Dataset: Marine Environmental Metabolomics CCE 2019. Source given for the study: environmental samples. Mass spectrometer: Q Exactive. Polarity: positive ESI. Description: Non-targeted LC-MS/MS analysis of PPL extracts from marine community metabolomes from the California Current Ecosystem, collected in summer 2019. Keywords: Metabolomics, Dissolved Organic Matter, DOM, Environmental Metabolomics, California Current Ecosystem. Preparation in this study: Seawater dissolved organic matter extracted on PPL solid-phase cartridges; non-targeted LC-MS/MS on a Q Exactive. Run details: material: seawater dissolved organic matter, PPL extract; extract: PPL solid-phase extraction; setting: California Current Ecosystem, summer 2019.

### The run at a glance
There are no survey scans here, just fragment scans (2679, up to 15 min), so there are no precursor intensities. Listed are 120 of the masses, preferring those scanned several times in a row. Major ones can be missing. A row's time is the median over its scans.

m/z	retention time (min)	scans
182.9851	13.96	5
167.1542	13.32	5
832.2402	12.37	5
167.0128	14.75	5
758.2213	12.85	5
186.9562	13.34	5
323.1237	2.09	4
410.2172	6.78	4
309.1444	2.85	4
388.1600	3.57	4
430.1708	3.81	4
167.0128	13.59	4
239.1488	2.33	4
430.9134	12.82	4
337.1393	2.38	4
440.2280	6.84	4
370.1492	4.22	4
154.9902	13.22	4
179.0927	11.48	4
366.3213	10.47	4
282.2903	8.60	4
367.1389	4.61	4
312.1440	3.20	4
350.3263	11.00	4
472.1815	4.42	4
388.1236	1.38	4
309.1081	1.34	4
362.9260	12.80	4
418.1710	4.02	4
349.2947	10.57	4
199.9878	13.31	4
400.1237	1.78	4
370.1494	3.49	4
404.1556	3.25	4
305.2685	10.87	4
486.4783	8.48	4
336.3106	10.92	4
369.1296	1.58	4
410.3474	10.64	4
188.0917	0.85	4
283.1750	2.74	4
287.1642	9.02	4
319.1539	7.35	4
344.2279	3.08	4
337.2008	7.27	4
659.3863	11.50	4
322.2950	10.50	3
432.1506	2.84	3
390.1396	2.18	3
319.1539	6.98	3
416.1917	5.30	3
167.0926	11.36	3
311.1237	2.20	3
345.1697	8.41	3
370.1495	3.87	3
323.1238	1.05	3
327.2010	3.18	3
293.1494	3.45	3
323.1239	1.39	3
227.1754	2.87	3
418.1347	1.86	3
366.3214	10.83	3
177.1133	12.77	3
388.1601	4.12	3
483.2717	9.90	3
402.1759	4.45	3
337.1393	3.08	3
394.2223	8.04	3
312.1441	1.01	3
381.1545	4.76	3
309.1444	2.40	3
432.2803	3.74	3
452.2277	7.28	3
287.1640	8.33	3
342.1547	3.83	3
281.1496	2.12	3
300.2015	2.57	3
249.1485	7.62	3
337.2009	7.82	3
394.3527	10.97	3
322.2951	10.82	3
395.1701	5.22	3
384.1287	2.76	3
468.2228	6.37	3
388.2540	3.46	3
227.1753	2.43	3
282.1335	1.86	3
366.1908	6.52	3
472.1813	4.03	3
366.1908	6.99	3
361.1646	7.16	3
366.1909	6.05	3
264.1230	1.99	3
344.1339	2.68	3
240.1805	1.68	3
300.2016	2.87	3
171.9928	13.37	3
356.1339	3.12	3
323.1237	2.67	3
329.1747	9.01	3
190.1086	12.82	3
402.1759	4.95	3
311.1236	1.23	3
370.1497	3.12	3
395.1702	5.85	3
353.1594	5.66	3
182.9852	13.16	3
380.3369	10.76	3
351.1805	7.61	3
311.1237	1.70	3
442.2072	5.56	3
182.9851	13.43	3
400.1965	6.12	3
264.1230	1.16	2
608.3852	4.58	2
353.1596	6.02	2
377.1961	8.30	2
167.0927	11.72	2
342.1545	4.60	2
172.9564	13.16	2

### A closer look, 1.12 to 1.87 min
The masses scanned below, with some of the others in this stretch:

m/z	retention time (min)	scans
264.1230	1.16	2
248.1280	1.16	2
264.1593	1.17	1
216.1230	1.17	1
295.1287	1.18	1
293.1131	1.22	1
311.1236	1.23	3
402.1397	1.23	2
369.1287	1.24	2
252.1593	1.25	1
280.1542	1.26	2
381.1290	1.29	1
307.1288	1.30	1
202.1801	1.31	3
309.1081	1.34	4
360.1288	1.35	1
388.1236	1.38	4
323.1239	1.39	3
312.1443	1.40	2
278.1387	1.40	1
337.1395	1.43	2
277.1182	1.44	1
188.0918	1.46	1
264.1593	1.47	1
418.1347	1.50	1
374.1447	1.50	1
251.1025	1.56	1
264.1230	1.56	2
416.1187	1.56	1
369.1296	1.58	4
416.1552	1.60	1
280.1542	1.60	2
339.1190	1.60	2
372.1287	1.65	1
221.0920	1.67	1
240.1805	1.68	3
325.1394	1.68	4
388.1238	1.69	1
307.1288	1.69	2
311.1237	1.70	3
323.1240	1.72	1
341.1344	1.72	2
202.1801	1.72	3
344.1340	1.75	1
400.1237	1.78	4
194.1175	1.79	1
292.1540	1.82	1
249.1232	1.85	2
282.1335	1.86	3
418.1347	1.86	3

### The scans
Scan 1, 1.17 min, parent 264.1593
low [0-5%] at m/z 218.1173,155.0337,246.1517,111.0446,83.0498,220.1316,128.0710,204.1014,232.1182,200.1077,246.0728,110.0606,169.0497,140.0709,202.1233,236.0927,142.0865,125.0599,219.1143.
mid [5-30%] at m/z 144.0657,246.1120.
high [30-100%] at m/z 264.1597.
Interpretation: Ion formula C15H22NO3+; adduct and structure open. Confidence 0.91.
Fragment ions: 264.1597 C15H22NO3+ precursor | 218.1173 C13H16NO2+ (loss of C2H6O) | 202.1233 C13H16NO+ (loss of C2H6O2) | 200.1077 C13H14NO+ | 144.0657 C6H10NO3+ | 142.0865 C7H12NO2+ | 140.0709 C7H10NO2+ | 128.0710 C6H10NO2+ | 125.0599 C7H9O2+ | 111.0446 C6H7O2+ | 110.0606 C6H8NO+ | 83.0498 C5H7O+

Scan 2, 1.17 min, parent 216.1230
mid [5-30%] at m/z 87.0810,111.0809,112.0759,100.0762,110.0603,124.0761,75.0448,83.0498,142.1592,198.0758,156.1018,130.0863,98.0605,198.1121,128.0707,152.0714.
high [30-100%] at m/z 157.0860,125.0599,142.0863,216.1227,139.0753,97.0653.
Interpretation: Likely formula C10H17NO4 ([M+H]+, ion C10H18NO4+). Confidence 0.88.
Fragment ions: 216.1227 C10H18NO4+ precursor | 157.0860 C8H13O3+ (loss of C2H5NO) | 156.1018 C8H14NO2+ (loss of C2H4O2) | 152.0714 C8H10NO2+ | 142.0863 C7H12NO2+ (loss of C3H6O2) | 139.0753 C8H11O2+ (loss of C2H7NO2) | 130.0863 C6H12NO2+ (loss of C4H6O2) | 128.0707 C6H10NO2+ (loss of C4H8O2) | 125.0599 C7H9O2+ (loss of C3H9NO2) | 124.0761 C7H10NO+ (loss of C3H8O3) | 112.0759 C6H10NO+ | 111.0809 C7H11O+ | 110.0603 C6H8NO+ | 100.0762 C5H10NO+ | 98.0605 C5H8NO+ | 97.0653 C6H9O+ | 87.0810 C5H11O+ | 83.0498 C5H7O+ | 75.0448 C3H7O2+

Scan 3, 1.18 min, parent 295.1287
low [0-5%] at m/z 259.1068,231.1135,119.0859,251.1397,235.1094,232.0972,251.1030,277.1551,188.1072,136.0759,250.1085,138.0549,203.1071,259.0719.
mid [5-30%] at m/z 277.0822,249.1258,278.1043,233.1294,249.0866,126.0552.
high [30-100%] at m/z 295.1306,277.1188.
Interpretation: Ion formula C14H19N2O5+; adduct and structure open. Confidence 1.00.
Fragment ions: 295.1306 C14H19N2O5+ precursor | 277.1188 C14H17N2O4+ (loss of H2O) | 251.1397 C13H19N2O3+ (loss of CO2) | 251.1030 C12H15N2O4+ (loss of C2H4O) | 250.1085 C13H16NO4+ (loss of CH3NO) | 235.1094 C12H15N2O3+ (loss of C2H4O2) | 233.1294 C13H17N2O2+ (loss of CH2O3) | 232.0972 C13H14NO3+ (loss of CH5NO2) | 231.1135 C13H15N2O2+ (loss of CH2O2 + H2O) | 203.1071 C13H15O2+ (loss of CH4N2O3) | 188.1072 C12H14NO+ | 138.0549 C7H8NO2+ | 136.0759 C8H10NO+ | 126.0552 C6H8NO2+ | 119.0859 C9H11+

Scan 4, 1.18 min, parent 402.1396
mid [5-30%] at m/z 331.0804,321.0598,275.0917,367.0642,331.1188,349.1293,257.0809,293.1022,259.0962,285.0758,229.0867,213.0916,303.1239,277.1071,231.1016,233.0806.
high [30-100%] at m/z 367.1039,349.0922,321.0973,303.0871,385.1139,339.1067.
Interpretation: Likely formula C17H20O10 ([M+NH4]+, ion C17H24NO10+). Confidence 0.97.
Fragment ions: 385.1139 C17H21O10+ (loss of NH3) | 367.1039 C17H19O9+ (loss of H2O + NH3) | 349.0922 C17H17O8+ (loss of 2 H2O + NH3) | 321.0973 C16H17O7+ | 303.0871 C16H15O6+ | 293.1022 C15H17O6+ | 285.0758 C16H13O5+ | 277.1071 C15H17O5+ | 275.0917 C15H15O5+ | 257.0809 C15H13O4+ | 231.1016 C14H15O3+ | 229.0867 C14H13O3+ | 213.0916 C14H13O2+

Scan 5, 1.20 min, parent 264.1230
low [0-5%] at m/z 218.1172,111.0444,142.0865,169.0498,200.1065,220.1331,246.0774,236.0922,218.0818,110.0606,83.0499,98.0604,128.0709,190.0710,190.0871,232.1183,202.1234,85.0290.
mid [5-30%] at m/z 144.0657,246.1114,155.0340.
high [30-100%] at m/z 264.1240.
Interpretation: Ion formula C14H18NO4+; adduct and structure open. Confidence 1.00.
Fragment ions: 264.1240 C14H18NO4+ precursor | 236.0922 C12H14NO4+ (loss of C2H4) | 220.1331 C13H18NO2+ (loss of CO2) | 218.0818 C12H12NO3+ (loss of C2H6O) | 202.1234 C13H16NO+ (loss of CH2O3) | 190.0871 C11H12NO2+ (loss of C3H6O2) | 169.0498 C8H9O4+ (loss of C6H9N) | 155.0340 C7H7O4+ | 144.0657 C6H10NO3+ | 142.0865 C7H12NO2+ | 128.0709 C6H10NO2+ | 111.0444 C6H7O2+ | 110.0606 C6H8NO+ | 98.0604 C5H8NO+ | 85.0290 C4H5O2+ | 83.0499 C5H7O+

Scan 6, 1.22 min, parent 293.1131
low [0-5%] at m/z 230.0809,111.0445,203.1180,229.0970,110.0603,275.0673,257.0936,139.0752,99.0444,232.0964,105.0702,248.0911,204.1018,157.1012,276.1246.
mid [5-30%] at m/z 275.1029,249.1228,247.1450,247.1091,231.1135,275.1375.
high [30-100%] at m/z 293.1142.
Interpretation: Ion formula C14H17N2O5+; adduct and structure open. Confidence 0.99.
Fragment ions: 293.1142 C14H17N2O5+ precursor | 275.1029 C14H15N2O4+ (loss of H2O) | 257.0936 C14H13N2O3+ (loss of 2 H2O) | 247.1091 C13H15N2O3+ (loss of CH2O2) | 231.1135 C13H15N2O2+ (loss of CH2O3) | 229.0970 C13H13N2O2+ (loss of CH2O2 + H2O) | 204.1018 C12H14NO2+ (loss of C2H3NO3) | 203.1180 C12H15N2O+ (loss of C2H2O4) | 157.1012 C12H13+ | 139.0752 C8H11O2+ | 111.0445 C6H7O2+ | 110.0603 C6H8NO+ | 105.0702 C8H9+ | 99.0444 C5H7O2+

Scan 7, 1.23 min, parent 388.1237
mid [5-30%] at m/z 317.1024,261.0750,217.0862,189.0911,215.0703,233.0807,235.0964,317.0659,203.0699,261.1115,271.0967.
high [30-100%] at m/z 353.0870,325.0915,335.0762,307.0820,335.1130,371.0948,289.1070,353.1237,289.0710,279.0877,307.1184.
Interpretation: Likely formula C16H18O10 ([M+NH4]+, ion C16H22NO10+). Confidence 0.93.
Fragment ions: 353.0870 C16H17O9+ (loss of H2O + NH3) | 317.0659 C16H13O7+ | 307.0820 C15H15O7+ | 289.0710 C15H13O6+ | 279.0877 C14H15O6+ | 235.0964 C13H15O4+ | 233.0807 C13H13O4+ | 217.0862 C13H13O3+ | 215.0703 C13H11O3+ | 189.0911 C12H13O2+

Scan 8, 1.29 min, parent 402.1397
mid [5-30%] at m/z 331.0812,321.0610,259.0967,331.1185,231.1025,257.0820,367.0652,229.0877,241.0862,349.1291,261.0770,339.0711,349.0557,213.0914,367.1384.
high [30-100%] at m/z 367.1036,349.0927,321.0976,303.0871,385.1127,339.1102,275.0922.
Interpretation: Likely formula C17H20O10 ([M+NH4]+, ion C17H24NO10+). Confidence 0.98.
Fragment ions: 367.1036 C17H19O9+ (loss of H2O + NH3) | 349.0927 C17H17O8+ (loss of 2 H2O + NH3) | 321.0976 C16H17O7+ | 321.0610 C15H13O8+ | 303.0871 C16H15O6+ | 275.0922 C15H15O5+ | 261.0770 C14H13O5+ | 259.0967 C15H15O4+ | 257.0820 C15H13O4+ | 241.0862 C15H13O3+ | 231.1025 C14H15O3+ | 213.0914 C14H13O2+

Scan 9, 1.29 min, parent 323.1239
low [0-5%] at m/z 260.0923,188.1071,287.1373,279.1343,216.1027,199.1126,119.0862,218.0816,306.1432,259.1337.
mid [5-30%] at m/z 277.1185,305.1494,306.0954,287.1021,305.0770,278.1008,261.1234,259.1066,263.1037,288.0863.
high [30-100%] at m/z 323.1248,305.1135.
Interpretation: Ion formula C15H19N2O6+; adduct and structure open. Confidence 0.99.
Fragment ions: 323.1248 C15H19N2O6+ precursor | 305.1135 C15H17N2O5+ (loss of H2O) | 279.1343 C14H19N2O4+ (loss of CO2) | 277.1185 C14H17N2O4+ (loss of CH2O2) | 263.1037 C13H15N2O4+ (loss of C2H4O2) | 261.1234 C14H17N2O3+ (loss of CH2O3) | 260.0923 C14H14NO4+ (loss of CH5NO2) | 259.1066 C11H17NO6+• | 218.0816 C12H12NO3+ | 216.1027 C13H14NO2+ | 199.1126 C14H15O+ | 188.1071 C12H14NO+ | 119.0862 C9H11+

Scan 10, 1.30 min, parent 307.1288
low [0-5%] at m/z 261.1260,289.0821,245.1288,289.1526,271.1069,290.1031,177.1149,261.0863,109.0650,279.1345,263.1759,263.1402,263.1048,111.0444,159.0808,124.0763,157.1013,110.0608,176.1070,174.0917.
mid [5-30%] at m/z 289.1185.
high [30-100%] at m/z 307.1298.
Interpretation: Ion formula C15H19N2O5+; adduct and structure open. Confidence 1.00.
Fragment ions: 307.1298 C15H19N2O5+ precursor | 290.1031 C15H16NO5+ (loss of NH3) | 289.1185 C15H17N2O4+ (loss of H2O) | 279.1345 C14H19N2O4+ (loss of CO) | 263.1402 C14H19N2O3+ (loss of CO2) | 245.1288 C14H17N2O2+ (loss of CH2O3) | 177.1149 C11H15NO+• | 176.1070 C11H14NO+ | 174.0917 C11H12NO+ | 159.0808 C11H11O+ | 157.1013 C12H13+ | 124.0763 C7H10NO+ | 111.0444 C6H7O2+ | 110.0608 C6H8NO+ | 109.0650 C7H9O+

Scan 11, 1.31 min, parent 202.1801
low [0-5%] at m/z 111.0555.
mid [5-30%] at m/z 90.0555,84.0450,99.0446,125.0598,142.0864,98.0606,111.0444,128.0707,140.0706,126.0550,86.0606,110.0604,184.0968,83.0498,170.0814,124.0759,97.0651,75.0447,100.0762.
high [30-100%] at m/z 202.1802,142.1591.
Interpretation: Likely formula C11H23NO2 ([M+H]+, ion C11H24NO2+). Confidence 0.98.
Fragment ions: 202.1802 C11H24NO2+ precursor | 142.1591 C9H20N+ (loss of C2H4O2) | 100.0762 C5H10NO+ | 99.0446 C5H7O2+ | 98.0606 C5H8NO+ | 97.0651 C6H9O+ | 90.0555 C3H8NO2+ | 86.0606 C4H8NO+ | 84.0450 C4H6NO+ | 83.0498 C5H7O+ | 75.0447 C3H7O2+

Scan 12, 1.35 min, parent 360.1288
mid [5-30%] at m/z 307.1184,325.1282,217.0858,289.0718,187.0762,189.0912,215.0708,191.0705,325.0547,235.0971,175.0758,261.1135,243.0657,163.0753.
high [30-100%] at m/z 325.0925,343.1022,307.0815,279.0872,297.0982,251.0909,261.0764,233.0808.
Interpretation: Likely formula C15H18O9 ([M+NH4]+, ion C15H22NO9+). Confidence 0.95.
Fragment ions: 325.0925 C15H17O8+ (loss of H2O + NH3) | 307.0815 C15H15O7+ (loss of 2 H2O + NH3) | 297.0982 C14H17O7+ (loss of CH5NO2) | 289.0718 C15H13O6+ | 279.0872 C14H15O6+ | 261.0764 C14H13O5+ | 243.0657 C14H11O4+ | 235.0971 C13H15O4+ | 233.0808 C13H13O4+ | 217.0858 C13H13O3+ | 215.0708 C13H11O3+ | 191.0705 C11H11O3+ | 189.0912 C12H13O2+ | 187.0762 C12H11O2+ | 175.0758 C11H11O2+ | 163.0753 C10H11O2+

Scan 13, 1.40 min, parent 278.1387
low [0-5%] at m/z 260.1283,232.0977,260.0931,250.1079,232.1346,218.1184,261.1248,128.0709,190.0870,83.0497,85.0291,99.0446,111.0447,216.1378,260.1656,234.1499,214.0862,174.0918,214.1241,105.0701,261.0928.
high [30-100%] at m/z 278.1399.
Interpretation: Ion formula C15H20NO4+; adduct and structure open. Confidence 0.99.
Fragment ions: 278.1399 C15H20NO4+ precursor | 260.1283 C15H18NO3+ (loss of H2O) | 250.1079 C13H16NO4+ (loss of C2H4) | 234.1499 C14H20NO2+ (loss of CO2) | 232.1346 C14H18NO2+ (loss of CH2O2) | 232.0977 C13H14NO3+ (loss of C2H6O) | 218.1184 C13H16NO2+ (loss of C2H4O2) | 214.1241 C14H16NO+ (loss of CH2O2 + H2O) | 214.0862 C13H12NO2+ | 190.0870 C11H12NO2+ (loss of C4H8O2) | 174.0918 C11H12NO+ | 128.0709 C6H10NO2+ | 111.0447 C6H7O2+ | 105.0701 C8H9+ | 99.0446 C5H7O2+ | 85.0291 C4H5O2+ | 83.0497 C5H7O+

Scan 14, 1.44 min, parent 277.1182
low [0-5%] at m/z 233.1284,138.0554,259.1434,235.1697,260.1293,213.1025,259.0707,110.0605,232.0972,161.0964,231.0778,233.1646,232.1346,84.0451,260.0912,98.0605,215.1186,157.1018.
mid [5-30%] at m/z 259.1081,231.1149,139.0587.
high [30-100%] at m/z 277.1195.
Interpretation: Ion formula C14H17N2O4+; adduct and structure open. Confidence 0.93.
Fragment ions: 277.1195 C14H17N2O4+ precursor | 259.1081 C14H15N2O3+ (loss of H2O) | 233.1284 C13H17N2O2+ (loss of CO2) | 232.0972 C13H14NO3+ (loss of CH3NO) | 231.0778 C12H11N2O3+ (loss of C2H6O) | 215.1186 C13H15N2O+ (loss of CH2O3) | 213.1025 C13H13N2O+ (loss of CH2O2 + H2O) | 161.0964 C11H13O+ | 157.1018 C12H13+ | 138.0554 C7H8NO2+ | 110.0605 C6H8NO+ | 98.0605 C5H8NO+ | 84.0451 C4H6NO+

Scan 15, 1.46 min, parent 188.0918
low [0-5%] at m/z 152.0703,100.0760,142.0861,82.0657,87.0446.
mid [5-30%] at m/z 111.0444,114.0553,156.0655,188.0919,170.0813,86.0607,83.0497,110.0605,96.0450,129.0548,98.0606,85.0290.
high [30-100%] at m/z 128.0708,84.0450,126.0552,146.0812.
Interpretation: Ion formula C8H14NO4+; adduct and structure open. Confidence 1.00.
Fragment ions: 188.0919 C8H14NO4+ precursor | 170.0813 C8H12NO3+ (loss of H2O) | 156.0655 C7H10NO3+ (loss of CH4O) | 152.0703 C8H10NO2+ (loss of 2 H2O) | 146.0812 C6H12NO3+ (loss of C2H2O) | 142.0861 C7H12NO2+ (loss of CH2O2) | 129.0548 C6H9O3+ (loss of C2H5NO) | 128.0708 C6H10NO2+ (loss of C2H4O2) | 126.0552 C6H8NO2+ (loss of C2H6O2) | 114.0553 C5H8NO2+ (loss of C3H6O2) | 111.0444 C6H7O2+ (loss of C2H7NO2) | 110.0605 C6H8NO+ (loss of C2H6O3) | 100.0760 C5H10NO+ (loss of C3H4O3) | 98.0606 C5H8NO+ (loss of C3H6O3) | 96.0450 C5H6NO+ (loss of C3H8O3) | 86.0607 C4H8NO+ | 85.0290 C4H5O2+ | 84.0450 C4H6NO+ | 83.0497 C5H7O+

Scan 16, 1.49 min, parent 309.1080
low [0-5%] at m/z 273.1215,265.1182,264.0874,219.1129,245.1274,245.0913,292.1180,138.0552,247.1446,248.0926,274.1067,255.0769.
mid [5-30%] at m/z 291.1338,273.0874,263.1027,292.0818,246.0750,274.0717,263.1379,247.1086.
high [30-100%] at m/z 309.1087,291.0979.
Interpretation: Ion formula C14H17N2O6+; adduct and structure open. Confidence 1.00.
Fragment ions: 309.1087 C14H17N2O6+ precursor | 292.0818 C14H14NO6+ (loss of NH3) | 291.0979 C14H15N2O5+ (loss of H2O) | 274.0717 C14H12NO5+ (loss of H2O + NH3) | 273.0874 C14H13N2O4+ (loss of 2 H2O) | 265.1182 C13H17N2O4+ (loss of CO2) | 264.0874 C13H14NO5+ (loss of CH3NO) | 263.1027 C13H15N2O4+ (loss of CH2O2) | 255.0769 C14H11N2O3+ (loss of 3 H2O) | 248.0926 C13H14NO4+ (loss of CH3NO2) | 247.1086 C13H15N2O3+ (loss of CH2O3) | 219.1129 C12H15N2O2+ (loss of C2H2O4) | 138.0552 C7H8NO2+

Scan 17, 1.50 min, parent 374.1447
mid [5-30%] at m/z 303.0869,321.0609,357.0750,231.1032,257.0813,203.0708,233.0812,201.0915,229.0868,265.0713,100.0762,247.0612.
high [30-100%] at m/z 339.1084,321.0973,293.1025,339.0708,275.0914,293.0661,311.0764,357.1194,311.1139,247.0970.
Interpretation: Likely formula C16H20O9 ([M+NH4]+, ion C16H24NO9+). Confidence 0.96.
Fragment ions: 357.1194 C16H21O9+ (loss of NH3) | 339.1084 C16H19O8+ (loss of H2O + NH3) | 321.0973 C16H17O7+ (loss of 2 H2O + NH3) | 311.1139 C15H19O7+ (loss of CH5NO2) | 311.0764 C14H15O8+ | 303.0869 C16H15O6+ | 293.1025 C15H17O6+ | 293.0661 C14H13O7+ | 275.0914 C15H15O5+ | 265.0713 C13H13O6+ | 257.0813 C15H13O4+ | 247.0970 C14H15O4+ | 247.0612 C13H11O5+ | 233.0812 C13H13O4+ | 231.1032 C14H15O3+ | 229.0868 C14H13O3+ | 203.0708 C12H11O3+ | 201.0915 C13H13O2+

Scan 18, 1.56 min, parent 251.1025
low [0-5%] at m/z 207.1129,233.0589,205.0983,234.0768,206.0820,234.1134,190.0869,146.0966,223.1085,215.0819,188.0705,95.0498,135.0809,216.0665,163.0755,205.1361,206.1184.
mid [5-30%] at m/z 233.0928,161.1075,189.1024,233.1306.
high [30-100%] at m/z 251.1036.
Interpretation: Ion formula C12H15N2O4+; adduct and structure open. Confidence 1.00.
Fragment ions: 251.1036 C12H15N2O4+ precursor | 234.0768 C12H12NO4+ (loss of NH3) | 233.0928 C12H13N2O3+ (loss of H2O) | 223.1085 C11H15N2O3+ (loss of CO) | 216.0665 C12H10NO3+ (loss of H2O + NH3) | 215.0819 C12H11N2O2+ (loss of 2 H2O) | 207.1129 C11H15N2O2+ (loss of CO2) | 206.0820 C11H12NO3+ (loss of CH3NO) | 205.0983 C11H13N2O2+ (loss of CH2O2) | 190.0869 C11H12NO2+ (loss of CH3NO2) | 189.1024 C11H13N2O+ (loss of CH2O3) | 188.0705 C11H10NO2+ (loss of CH5NO2) | 163.0755 C10H11O2+ (loss of C2H4N2O2) | 161.1075 C10H13N2+ (loss of C2H2O4) | 146.0966 C10H12N+ | 135.0809 C9H11O+ | 95.0498 C6H7O+

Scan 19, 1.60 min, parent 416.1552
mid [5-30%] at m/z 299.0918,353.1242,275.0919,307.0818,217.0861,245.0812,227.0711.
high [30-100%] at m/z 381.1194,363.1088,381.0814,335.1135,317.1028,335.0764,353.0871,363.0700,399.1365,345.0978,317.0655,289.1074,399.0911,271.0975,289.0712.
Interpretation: Likely formula C18H22O10 ([M+NH4]+, ion C18H26NO10+). Confidence 0.98.
Fragment ions: 381.1194 C18H21O9+ (loss of H2O + NH3) | 363.1088 C18H19O8+ (loss of 2 H2O + NH3) | 353.1242 C17H21O8+ (loss of CH5NO2) | 353.0871 C16H17O9+ | 345.0978 C18H17O7+ | 335.1135 C17H19O7+ | 335.0764 C16H15O8+ | 317.1028 C17H17O6+ | 307.0818 C15H15O7+ | 299.0918 C17H15O5+ | 289.1074 C16H17O5+ | 289.0712 C15H13O6+ | 275.0919 C15H15O5+ | 271.0975 C16H15O4+ | 227.0711 C14H11O3+ | 217.0861 C13H13O3+

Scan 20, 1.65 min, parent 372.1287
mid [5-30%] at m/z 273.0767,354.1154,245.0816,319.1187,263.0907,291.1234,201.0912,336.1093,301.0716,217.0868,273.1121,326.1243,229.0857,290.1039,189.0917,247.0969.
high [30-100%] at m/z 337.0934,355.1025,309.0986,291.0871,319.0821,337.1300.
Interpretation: Ion formula C16H22NO9+; adduct and structure open. Confidence 1.00.
Fragment ions: 355.1025 C16H19O9+ (loss of NH3) | 337.0934 C16H17O8+ (loss of H2O + NH3) | 336.1093 C16H18NO7+ (loss of 2 H2O) | 326.1243 C15H20NO7+ (loss of CH2O2) | 319.0821 C16H15O7+ (loss of 2 H2O + NH3) | 309.0986 C15H17O7+ (loss of CH5NO2) | 301.0716 C16H13O6+ | 291.0871 C15H15O6+ | 290.1039 C15H16NO5+ | 273.0767 C15H13O5+ | 247.0969 C14H15O4+ | 245.0816 C14H13O4+ | 217.0868 C13H13O3+ | 201.0912 C13H13O2+ | 189.0917 C12H13O2+

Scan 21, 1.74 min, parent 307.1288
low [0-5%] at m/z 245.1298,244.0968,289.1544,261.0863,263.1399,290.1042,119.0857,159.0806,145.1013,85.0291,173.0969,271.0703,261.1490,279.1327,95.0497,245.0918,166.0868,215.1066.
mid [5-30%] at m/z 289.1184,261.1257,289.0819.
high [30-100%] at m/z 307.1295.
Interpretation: Ion formula C15H19N2O5+; adduct and structure open. Confidence 1.00.
Fragment ions: 307.1295 C15H19N2O5+ precursor | 290.1042 C15H16NO5+ (loss of NH3) | 289.1184 C15H17N2O4+ (loss of H2O) | 263.1399 C14H19N2O3+ (loss of CO2) | 245.1298 C14H17N2O2+ (loss of CH2O3) | 244.0968 C14H14NO3+ (loss of CH5NO2) | 215.1066 C14H15O2+ (loss of CH4N2O3) | 173.0969 C12H13O+ | 166.0868 C9H12NO2+ | 159.0806 C11H11O+ | 119.0857 C9H11+ | 95.0497 C6H7O+ | 85.0291 C4H5O2+

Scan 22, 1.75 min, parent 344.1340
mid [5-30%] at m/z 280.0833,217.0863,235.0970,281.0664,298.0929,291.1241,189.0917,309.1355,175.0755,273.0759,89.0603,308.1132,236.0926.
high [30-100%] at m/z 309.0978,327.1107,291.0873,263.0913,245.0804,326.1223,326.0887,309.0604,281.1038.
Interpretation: Ion formula C15H22NO8+; adduct and structure open. Confidence 1.00.
Fragment ions: 309.0978 C15H17O7+ (loss of H2O + NH3) | 308.1132 C15H18NO6+ (loss of 2 H2O) | 298.0929 C13H16NO7+ (loss of C2H6O) | 291.0873 C15H15O6+ (loss of 2 H2O + NH3) | 281.1038 C14H17O6+ (loss of CH5NO2) | 281.0664 C13H13O7+ | 280.0833 C13H14NO6+ | 273.0759 C15H13O5+ | 263.0913 C14H15O5+ | 236.0926 C12H14NO4+ | 235.0970 C13H15O4+ | 217.0863 C13H13O3+ | 189.0917 C12H13O2+ | 175.0755 C11H11O2+ | 89.0603 C4H9O2+

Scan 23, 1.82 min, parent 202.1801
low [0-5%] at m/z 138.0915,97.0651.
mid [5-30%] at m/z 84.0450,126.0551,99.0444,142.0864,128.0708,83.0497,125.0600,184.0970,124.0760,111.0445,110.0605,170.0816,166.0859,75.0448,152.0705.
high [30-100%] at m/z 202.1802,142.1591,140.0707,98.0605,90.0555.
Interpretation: Likely formula C11H23NO2 ([M+H]+, ion C11H24NO2+). Confidence 0.98. Class: Carboxylic acids and derivatives.
Chance of each structure for C11H23NO2 [M+H]+: 0.10 CCCCCC(CC)NC(C)C(=O)O | 0.90 none of these
Fragment ions: 202.1802 C11H24NO2+ precursor | 142.1591 C9H20N+ (loss of C2H4O2) | 99.0444 C5H7O2+ | 98.0605 C5H8NO+ | 97.0651 C6H9O+ | 90.0555 C3H8NO2+ | 84.0450 C4H6NO+ | 83.0497 C5H7O+ | 75.0448 C3H7O2+

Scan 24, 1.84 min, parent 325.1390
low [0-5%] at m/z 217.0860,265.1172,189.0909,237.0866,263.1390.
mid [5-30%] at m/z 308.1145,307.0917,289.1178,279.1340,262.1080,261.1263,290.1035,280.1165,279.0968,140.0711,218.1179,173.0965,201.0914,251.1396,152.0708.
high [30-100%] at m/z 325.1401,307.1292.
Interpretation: Ion formula C15H21N2O6+; adduct and structure open. Confidence 0.99.
Fragment ions: 325.1401 C15H21N2O6+ precursor | 308.1145 C15H18NO6+ (loss of NH3) | 307.1292 C15H19N2O5+ (loss of H2O) | 290.1035 C15H16NO5+ (loss of H2O + NH3) | 279.1340 C14H19N2O4+ (loss of CH2O2) | 263.1390 C14H19N2O3+ (loss of CH2O3) | 262.1080 C14H16NO4+ (loss of CH5NO2) | 251.1396 C13H19N2O3+ (loss of C2H2O3) | 218.1179 C13H16NO2+ | 217.0860 C13H13O3+ | 201.0914 C13H13O2+ | 189.0909 C12H13O2+ | 173.0965 C12H13O+ | 152.0708 C8H10NO2+ | 140.0711 C7H10NO2+

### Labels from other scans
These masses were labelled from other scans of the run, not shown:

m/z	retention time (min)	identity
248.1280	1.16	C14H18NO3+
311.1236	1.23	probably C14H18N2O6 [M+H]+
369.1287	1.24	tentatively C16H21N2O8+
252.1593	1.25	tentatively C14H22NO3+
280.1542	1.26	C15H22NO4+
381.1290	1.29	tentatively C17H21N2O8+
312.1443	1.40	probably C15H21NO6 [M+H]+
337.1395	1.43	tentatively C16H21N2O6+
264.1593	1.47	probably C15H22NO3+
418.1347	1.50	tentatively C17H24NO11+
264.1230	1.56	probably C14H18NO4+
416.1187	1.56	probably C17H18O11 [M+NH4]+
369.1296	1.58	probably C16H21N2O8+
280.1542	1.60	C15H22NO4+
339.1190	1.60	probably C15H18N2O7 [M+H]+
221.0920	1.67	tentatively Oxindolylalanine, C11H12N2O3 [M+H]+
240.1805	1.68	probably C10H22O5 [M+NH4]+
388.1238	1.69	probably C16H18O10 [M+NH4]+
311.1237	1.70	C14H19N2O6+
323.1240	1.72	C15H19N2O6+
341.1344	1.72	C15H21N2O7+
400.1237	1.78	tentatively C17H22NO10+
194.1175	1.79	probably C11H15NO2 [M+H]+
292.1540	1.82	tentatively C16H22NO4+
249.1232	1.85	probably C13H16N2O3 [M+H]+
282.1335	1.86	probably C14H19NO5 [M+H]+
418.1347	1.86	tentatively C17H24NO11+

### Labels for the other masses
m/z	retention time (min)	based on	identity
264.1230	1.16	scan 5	C14H18NO4+
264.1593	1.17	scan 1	C15H22NO3+
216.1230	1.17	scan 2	probably C10H17NO4 [M+H]+
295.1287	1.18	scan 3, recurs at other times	C14H19N2O5+ (perhaps background, or a peak's tail)
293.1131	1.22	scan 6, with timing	probably [M+H-H2O]+ of the molecule that gives 311.1236 (C14H18N2O6)
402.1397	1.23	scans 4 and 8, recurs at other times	probably C17H20O10 [M+NH4]+ (perhaps background, or a peak's tail)
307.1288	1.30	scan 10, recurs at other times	C15H19N2O5+ (perhaps background, or a peak's tail)
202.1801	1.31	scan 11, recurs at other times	probably C11H23NO2 [M+H]+ (perhaps background, or a peak's tail)
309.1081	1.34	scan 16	C14H17N2O6+
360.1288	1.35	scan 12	probably C15H18O9 [M+NH4]+
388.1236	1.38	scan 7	probably C16H18O10 [M+NH4]+
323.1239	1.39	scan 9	C15H19N2O6+
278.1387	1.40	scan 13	C15H20NO4+
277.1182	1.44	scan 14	C14H17N2O4+
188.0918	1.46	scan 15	C8H14NO4+
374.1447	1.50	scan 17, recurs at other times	probably C16H20O9 [M+NH4]+ (perhaps background, or a peak's tail)
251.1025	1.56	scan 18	C12H15N2O4+
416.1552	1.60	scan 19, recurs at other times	probably C18H22O10 [M+NH4]+ (perhaps background, or a peak's tail)
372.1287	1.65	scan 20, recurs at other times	C16H22NO9+ (perhaps background, or a peak's tail)
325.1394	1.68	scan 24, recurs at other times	C15H21N2O6+ (perhaps background, or a peak's tail)
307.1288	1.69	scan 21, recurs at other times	C15H19N2O5+ (perhaps background, or a peak's tail)
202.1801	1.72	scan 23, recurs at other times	probably C11H23NO2 [M+H]+ (perhaps background, or a peak's tail)
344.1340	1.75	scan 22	C15H22NO8+

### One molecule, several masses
- At 1.23 min, 2 masses probably come from one molecule, C14H18N2O6: 311.1236 [M+H]+ and 293.1131 [M+H-H2O]+.